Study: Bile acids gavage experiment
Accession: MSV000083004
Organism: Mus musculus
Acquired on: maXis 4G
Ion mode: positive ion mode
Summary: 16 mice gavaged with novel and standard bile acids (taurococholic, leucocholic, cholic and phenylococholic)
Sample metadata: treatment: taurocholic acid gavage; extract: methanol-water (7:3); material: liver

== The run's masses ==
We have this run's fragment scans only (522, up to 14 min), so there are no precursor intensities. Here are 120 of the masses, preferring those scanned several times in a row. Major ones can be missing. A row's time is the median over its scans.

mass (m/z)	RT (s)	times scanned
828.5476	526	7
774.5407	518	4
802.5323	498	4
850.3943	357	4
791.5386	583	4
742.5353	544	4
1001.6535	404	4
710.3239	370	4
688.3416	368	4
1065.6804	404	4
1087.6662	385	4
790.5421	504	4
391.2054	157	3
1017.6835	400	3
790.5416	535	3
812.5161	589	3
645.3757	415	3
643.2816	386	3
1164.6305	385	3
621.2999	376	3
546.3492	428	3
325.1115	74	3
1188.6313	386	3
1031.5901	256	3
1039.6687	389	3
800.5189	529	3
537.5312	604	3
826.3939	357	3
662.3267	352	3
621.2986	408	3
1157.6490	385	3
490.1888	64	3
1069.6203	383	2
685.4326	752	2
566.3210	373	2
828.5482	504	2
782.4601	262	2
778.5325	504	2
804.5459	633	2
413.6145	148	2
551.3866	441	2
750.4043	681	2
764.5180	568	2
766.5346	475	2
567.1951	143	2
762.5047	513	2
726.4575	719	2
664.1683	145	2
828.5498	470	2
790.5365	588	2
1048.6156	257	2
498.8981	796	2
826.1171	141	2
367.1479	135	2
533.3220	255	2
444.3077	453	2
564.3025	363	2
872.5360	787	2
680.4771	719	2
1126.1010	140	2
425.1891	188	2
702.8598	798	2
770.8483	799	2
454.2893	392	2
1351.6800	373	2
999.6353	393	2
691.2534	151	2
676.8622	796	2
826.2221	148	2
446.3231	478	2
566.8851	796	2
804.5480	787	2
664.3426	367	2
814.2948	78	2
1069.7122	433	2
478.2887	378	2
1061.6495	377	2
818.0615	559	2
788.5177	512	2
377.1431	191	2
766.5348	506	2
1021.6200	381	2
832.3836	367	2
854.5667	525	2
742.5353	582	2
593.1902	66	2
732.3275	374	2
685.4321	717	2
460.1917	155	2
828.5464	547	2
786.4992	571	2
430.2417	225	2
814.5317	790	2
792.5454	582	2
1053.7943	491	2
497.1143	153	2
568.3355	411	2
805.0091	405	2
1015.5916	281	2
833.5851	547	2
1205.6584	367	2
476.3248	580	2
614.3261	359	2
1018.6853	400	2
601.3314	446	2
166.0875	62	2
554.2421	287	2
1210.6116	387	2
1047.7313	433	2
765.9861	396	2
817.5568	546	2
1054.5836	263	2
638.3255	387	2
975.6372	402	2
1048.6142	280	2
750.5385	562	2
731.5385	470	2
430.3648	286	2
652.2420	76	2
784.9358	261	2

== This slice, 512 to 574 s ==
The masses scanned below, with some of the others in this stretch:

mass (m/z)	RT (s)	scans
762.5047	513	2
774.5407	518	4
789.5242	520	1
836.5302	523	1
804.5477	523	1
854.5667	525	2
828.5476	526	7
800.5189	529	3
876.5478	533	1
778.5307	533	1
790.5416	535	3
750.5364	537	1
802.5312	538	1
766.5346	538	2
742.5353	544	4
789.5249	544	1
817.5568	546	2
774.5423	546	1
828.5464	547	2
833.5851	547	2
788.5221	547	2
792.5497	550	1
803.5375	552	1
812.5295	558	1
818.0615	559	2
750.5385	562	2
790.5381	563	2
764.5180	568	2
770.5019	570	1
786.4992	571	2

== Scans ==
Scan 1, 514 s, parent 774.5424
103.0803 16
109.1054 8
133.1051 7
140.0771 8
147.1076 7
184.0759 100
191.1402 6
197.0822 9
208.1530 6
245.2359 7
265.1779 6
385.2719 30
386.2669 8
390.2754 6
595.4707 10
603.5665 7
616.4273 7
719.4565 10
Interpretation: Tentative composition C45H77NO7P+. This scan alone may not settle the call. Estimated probability 0.88.
Fragment ions: m/z 386.2669 C17H41NO6P+; m/z 385.2719 C18H42O6P+; m/z 197.0822 C10H13O4+; m/z 184.0759 C12H10NO+

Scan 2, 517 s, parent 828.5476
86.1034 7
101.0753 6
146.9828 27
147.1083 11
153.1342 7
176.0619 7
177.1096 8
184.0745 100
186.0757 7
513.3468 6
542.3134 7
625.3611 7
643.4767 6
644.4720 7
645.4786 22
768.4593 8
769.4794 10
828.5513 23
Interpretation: Probably PC 40:9, C48H78NO8P, as [M+H]+. Estimated probability 0.77.
Fragment ions: m/z 828.5513 C48H79NO8P+ (precursor); m/z 769.4794 C45H70O8P+ (loss of C3H9N); m/z 186.0757 C8H12NO4+; m/z 184.0745 C5H15NO4P+

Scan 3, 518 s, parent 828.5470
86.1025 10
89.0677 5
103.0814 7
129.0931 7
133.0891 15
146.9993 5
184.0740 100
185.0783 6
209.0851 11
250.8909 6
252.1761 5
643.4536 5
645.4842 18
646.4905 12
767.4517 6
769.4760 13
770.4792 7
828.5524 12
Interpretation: Tentative composition C48H79NO8P+. Estimated probability 0.76.
Fragment ions: m/z 828.5524 C48H79NO8P+ (precursor); m/z 770.4792 C44H69NO8P+ (loss of C4H10); m/z 643.4536 C39H64O5P+; m/z 252.1761 C18H22N+; m/z 209.0851 C14H11NO+•; m/z 184.0740 C5H15NO4P+; m/z 133.0891 C9H11N+•

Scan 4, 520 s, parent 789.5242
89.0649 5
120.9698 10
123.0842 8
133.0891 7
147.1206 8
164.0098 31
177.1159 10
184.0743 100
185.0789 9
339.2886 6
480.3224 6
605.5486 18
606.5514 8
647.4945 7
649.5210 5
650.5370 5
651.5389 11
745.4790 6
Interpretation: Tentatively the lipid PE 40:8 (C45H74NO8P, [M+H]+). The selected precursor is its M+1 isotope peak. Estimated probability 0.62.

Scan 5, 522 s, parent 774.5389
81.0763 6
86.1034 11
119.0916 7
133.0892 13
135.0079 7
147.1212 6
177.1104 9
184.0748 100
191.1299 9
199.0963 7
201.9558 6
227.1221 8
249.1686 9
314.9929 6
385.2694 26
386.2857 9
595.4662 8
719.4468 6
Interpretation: Tentative composition C45H77NO7P+.

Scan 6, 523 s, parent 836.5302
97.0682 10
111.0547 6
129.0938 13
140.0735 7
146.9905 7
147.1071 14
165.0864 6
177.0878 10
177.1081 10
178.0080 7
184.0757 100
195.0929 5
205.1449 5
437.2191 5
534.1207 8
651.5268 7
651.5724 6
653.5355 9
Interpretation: Tentative composition C44H80NNaO10P+. Another ion of the same compound would help confirm this. Estimated probability 0.57.
Fragment ions: m/z 651.5724 C42H76NaO3+; m/z 205.1449 C10H21O4+; m/z 184.0757 C12H10NO+

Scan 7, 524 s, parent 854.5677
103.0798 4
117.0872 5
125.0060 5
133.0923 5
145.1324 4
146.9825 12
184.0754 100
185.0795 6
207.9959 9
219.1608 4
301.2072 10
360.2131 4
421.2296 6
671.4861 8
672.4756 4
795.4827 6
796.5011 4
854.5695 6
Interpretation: Tentative composition C50H81NO8P+. This scan alone may not settle the call. Estimated probability 0.86.
Fragment ions: m/z 854.5695 C50H81NO8P+ (precursor); m/z 219.1608 C11H23O4+; m/z 184.0754 C12H10NO+

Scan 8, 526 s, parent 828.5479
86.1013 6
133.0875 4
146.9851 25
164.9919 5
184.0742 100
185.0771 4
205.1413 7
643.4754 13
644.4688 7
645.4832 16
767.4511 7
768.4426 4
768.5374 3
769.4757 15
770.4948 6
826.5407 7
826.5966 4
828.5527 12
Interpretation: Tentative composition C46H80NNaO8P+. Estimated probability 0.63. Likely class: Glycerophospholipids.
Fragment ions: m/z 828.5527 C46H80NNaO8P+ (precursor); m/z 769.4757 C43H71NaO8P+ (loss of C3H9N); m/z 643.4754 C43H63O4+; m/z 164.9919 C2H7NaO5P+; m/z 146.9851 C4H4O4P+

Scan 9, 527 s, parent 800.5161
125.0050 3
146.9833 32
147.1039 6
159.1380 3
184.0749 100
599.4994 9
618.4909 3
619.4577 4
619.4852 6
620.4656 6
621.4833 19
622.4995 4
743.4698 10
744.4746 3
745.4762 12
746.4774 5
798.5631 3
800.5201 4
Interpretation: Tentative composition C46H75NO8P+.

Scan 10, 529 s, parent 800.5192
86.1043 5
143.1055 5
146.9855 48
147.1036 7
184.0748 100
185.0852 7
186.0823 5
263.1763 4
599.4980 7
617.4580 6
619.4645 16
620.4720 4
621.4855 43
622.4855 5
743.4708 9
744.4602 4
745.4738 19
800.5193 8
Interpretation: Probably PC 38:9, C46H74NO8P, as [M+H]+. Estimated probability 0.76.
Fragment ions: m/z 744.4602 C42H67NO8P+ (loss of C4H8); m/z 184.0748 C5H15NO4P+

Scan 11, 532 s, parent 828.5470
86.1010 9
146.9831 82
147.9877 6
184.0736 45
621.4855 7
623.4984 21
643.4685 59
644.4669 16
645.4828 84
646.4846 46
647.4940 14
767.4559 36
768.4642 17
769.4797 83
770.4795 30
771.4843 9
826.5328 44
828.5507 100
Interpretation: Ion formula C46H80NNaO8P+; adduct and structure open. This scan alone may not settle the call. Estimated probability 0.96.
Fragment ions: m/z 828.5507 C46H80NNaO8P+ (precursor); m/z 769.4797 C43H71NaO8P+ (loss of C3H9N); m/z 146.9831 C2H5NaO4P+

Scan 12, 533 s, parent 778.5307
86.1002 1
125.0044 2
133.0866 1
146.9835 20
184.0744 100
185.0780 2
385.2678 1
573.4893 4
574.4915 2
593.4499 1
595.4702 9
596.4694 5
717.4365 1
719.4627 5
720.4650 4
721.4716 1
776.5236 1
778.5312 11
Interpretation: [M+H]+ of PC 36:6, C44H76NO8P. Estimated probability 0.99.
Fragment ions: m/z 778.5312 C44H77NO8P+ (precursor); m/z 720.4650 C40H67NO8P+ (loss of C4H10); m/z 719.4627 C41H68O8P+ (loss of C3H9N); m/z 595.4702 C32H68O7P+; m/z 184.0744 C5H15NO4P+

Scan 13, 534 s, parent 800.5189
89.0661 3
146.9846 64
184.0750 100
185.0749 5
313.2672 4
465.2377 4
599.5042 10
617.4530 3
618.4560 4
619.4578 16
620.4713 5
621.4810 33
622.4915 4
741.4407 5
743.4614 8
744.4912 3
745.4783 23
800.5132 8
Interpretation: Tentative composition C44H76NNaO8P+. Estimated probability 0.76.
Fragment ions: m/z 800.5132 C44H76NNaO8P+ (precursor); m/z 743.4614 C41H69NaO8P+ (loss of C3H7N); m/z 146.9846 C4H4O4P+

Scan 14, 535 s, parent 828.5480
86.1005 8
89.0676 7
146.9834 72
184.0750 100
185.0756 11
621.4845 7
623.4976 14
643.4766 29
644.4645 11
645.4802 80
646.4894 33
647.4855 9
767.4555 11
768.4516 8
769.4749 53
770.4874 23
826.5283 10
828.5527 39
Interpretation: Tentative composition C48H79NO8P+.

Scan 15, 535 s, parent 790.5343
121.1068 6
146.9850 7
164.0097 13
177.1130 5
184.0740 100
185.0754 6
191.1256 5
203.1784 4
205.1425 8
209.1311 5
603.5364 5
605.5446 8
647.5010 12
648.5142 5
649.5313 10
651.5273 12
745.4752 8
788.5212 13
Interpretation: Tentative composition C45H77NO8P+.
Fragment ions: m/z 649.5313 C40H74O4P+; m/z 648.5142 C39H71NO4P+; m/z 647.5010 C36H72O7P+; m/z 603.5364 C39H71O4+; m/z 209.1311 C9H22O3P+; m/z 184.0740 C5H15NO4P+; m/z 146.9850 C4H4O4P+

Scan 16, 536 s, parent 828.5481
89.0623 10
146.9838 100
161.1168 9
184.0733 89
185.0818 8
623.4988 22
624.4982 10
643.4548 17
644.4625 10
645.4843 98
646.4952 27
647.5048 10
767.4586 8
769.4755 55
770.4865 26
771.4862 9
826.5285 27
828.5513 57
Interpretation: Probably PC 40:9, C48H78NO8P, as [M+H]+. Estimated probability 0.76.
Fragment ions: m/z 828.5513 C48H79NO8P+ (precursor); m/z 770.4865 C45H71O8P+•; m/z 646.4952 C39H69NO4P+; m/z 185.0818 C9H13O4+; m/z 184.0733 C5H15NO4P+; m/z 161.1168 C8H17O3+; m/z 146.9838 C4H4O4P+

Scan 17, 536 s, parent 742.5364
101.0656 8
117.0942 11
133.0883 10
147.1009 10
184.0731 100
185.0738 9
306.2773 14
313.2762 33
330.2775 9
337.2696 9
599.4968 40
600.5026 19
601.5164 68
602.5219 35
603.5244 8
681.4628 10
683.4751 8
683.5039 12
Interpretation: Ion formula C41H77NO8P+; adduct and structure open. This scan alone may not settle the call. Estimated probability 0.93.
Fragment ions: m/z 683.5039 C39H72O7P+ (loss of C2H5NO); m/z 313.2762 C19H37O3+; m/z 184.0731 C5H15NO4P+

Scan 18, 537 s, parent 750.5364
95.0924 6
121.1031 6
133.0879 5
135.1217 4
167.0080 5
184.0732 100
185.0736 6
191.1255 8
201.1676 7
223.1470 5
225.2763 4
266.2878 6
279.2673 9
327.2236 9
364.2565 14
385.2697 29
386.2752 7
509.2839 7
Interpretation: Tentative composition C43H77NO7P+. Estimated probability 0.82.
Fragment ions: m/z 223.1470 C10H24O3P+; m/z 184.0732 C5H15NO4P+

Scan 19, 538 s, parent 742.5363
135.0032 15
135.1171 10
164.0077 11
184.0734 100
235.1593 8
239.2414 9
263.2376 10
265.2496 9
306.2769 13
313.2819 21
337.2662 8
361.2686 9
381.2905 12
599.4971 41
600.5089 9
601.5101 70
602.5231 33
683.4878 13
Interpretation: Tentative composition C41H77NO8P+. This scan alone may not settle the call. Estimated probability 0.88.
Fragment ions: m/z 683.4878 C38H70NO7P+•; m/z 263.2376 C18H31O+; m/z 184.0734 C5H15NO4P+; m/z 135.1171 C10H15+

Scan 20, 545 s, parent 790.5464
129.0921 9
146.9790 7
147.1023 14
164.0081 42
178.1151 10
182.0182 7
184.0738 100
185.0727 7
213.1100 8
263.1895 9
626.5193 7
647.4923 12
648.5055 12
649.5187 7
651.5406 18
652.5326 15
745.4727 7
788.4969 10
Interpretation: Low-mass fragments fit 147.1023 C7H15O3+, 129.0921 C7H13O2+.

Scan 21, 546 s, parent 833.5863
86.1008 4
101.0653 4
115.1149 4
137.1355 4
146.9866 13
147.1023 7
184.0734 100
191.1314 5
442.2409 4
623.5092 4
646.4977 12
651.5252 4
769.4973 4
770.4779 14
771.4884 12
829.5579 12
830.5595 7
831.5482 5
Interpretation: Tentatively the lipid PC 40:7 (C48H82NO8P, [M+H]+). The selected precursor is its M+1 isotope peak. Estimated probability 0.61.

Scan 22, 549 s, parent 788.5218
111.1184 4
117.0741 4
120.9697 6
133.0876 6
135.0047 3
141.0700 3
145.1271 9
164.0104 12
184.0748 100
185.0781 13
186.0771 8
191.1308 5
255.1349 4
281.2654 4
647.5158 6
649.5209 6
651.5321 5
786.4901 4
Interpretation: Level 4: C45H75NO8P+.
Fragment ions: m/z 649.5209 C43H69O4+; m/z 647.5158 C40H72O4P+; m/z 164.0104 C4H7NO4P+; m/z 120.9697 C2H2O4P+

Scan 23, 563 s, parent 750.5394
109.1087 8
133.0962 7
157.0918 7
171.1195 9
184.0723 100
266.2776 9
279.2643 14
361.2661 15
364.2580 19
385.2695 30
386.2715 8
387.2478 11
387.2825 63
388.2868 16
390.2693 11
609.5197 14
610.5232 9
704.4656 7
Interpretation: Tentative composition C43H77NO7P+.

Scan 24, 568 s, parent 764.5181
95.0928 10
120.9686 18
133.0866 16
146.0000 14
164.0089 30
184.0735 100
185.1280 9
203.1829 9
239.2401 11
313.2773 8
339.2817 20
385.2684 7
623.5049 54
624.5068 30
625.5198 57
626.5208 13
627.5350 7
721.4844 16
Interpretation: Tentative composition C43H75NO8P+. Estimated probability 0.81.
Fragment ions: m/z 721.4844 C41H70O8P+ (loss of C2H5N); m/z 627.5350 C41H71O4+; m/z 625.5198 C41H69O4+; m/z 623.5049 C41H67O4+; m/z 184.0735 C5H15NO4P+; m/z 146.0000 C4H5NO3P+; m/z 120.9686 C2H2O4P+

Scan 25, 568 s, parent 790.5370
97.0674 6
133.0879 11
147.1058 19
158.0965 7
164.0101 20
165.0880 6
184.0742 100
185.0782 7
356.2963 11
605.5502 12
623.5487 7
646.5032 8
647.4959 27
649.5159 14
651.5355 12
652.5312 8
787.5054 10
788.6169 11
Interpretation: Tentative composition C45H77NO8P+. This scan alone may not settle the call. Estimated probability 0.59.
Fragment ions: m/z 651.5355 C43H71O4+; m/z 605.5502 C39H73O4+; m/z 356.2963 C24H38NO+; m/z 184.0742 C5H15NO4P+; m/z 158.0965 C11H12N+

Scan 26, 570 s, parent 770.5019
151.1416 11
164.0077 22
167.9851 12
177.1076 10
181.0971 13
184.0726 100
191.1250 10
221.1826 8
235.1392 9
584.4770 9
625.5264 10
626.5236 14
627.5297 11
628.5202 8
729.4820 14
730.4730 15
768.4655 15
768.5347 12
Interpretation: Tentative composition C43H74NNaO7P+. Another ion of the same compound would help confirm this. Estimated probability 0.52.
Fragment ions: m/z 729.4820 C41H71NaO7P+ (loss of C2H3N); m/z 584.4770 C32H68NNaO4P+; m/z 164.0077 C6H5NaO4+•

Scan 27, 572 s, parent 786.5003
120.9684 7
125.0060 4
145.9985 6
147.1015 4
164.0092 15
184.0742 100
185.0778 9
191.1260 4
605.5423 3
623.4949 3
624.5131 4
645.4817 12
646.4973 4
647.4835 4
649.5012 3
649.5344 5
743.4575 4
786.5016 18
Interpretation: Ion formula C43H74NNaO8P+; adduct and structure open. Another ion of the same compound would help confirm this. Estimated probability 0.94.
Fragment ions: m/z 786.5016 C43H74NNaO8P+ (precursor); m/z 649.5344 C40H74O4P+; m/z 164.0092 C2H8NNaO4P+; m/z 145.9985 C2H6NNaO3P+; m/z 120.9684 C2H2O4P+

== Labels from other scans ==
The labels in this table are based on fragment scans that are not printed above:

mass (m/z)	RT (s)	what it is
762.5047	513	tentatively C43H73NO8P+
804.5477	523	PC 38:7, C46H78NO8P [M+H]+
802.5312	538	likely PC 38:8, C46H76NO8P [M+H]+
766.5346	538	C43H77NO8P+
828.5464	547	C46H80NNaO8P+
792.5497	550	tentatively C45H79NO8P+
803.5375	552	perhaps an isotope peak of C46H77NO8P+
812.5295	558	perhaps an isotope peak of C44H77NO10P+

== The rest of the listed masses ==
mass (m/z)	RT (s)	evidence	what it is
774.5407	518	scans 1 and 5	tentatively C45H77NO7P+
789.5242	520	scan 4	perhaps an isotope peak of C45H75NO8P+
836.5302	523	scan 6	tentatively C44H80NNaO10P+
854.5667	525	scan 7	tentatively C50H81NO8P+
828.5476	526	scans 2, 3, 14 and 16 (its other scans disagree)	likely PC 40:9, C48H78NO8P [M+H]+
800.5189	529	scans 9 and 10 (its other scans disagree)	likely PC 38:9, C46H74NO8P [M+H]+
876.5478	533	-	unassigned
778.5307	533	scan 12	PC 36:6, C44H76NO8P [M+H]+
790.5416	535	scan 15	tentatively C45H77NO8P+
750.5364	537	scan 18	tentatively C43H77NO7P+
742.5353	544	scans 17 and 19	probably C41H77NO8P+
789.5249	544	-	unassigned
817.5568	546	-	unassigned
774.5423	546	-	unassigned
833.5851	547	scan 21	perhaps an isotope peak of C48H83NO8P+
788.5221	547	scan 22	C45H75NO8P+
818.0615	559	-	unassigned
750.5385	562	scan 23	tentatively C43H77NO7P+
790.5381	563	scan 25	tentatively C45H77NO8P+
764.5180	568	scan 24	tentatively C43H75NO8P+
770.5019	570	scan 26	tentatively C43H74NNaO7P+
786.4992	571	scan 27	probably C43H74NNaO8P+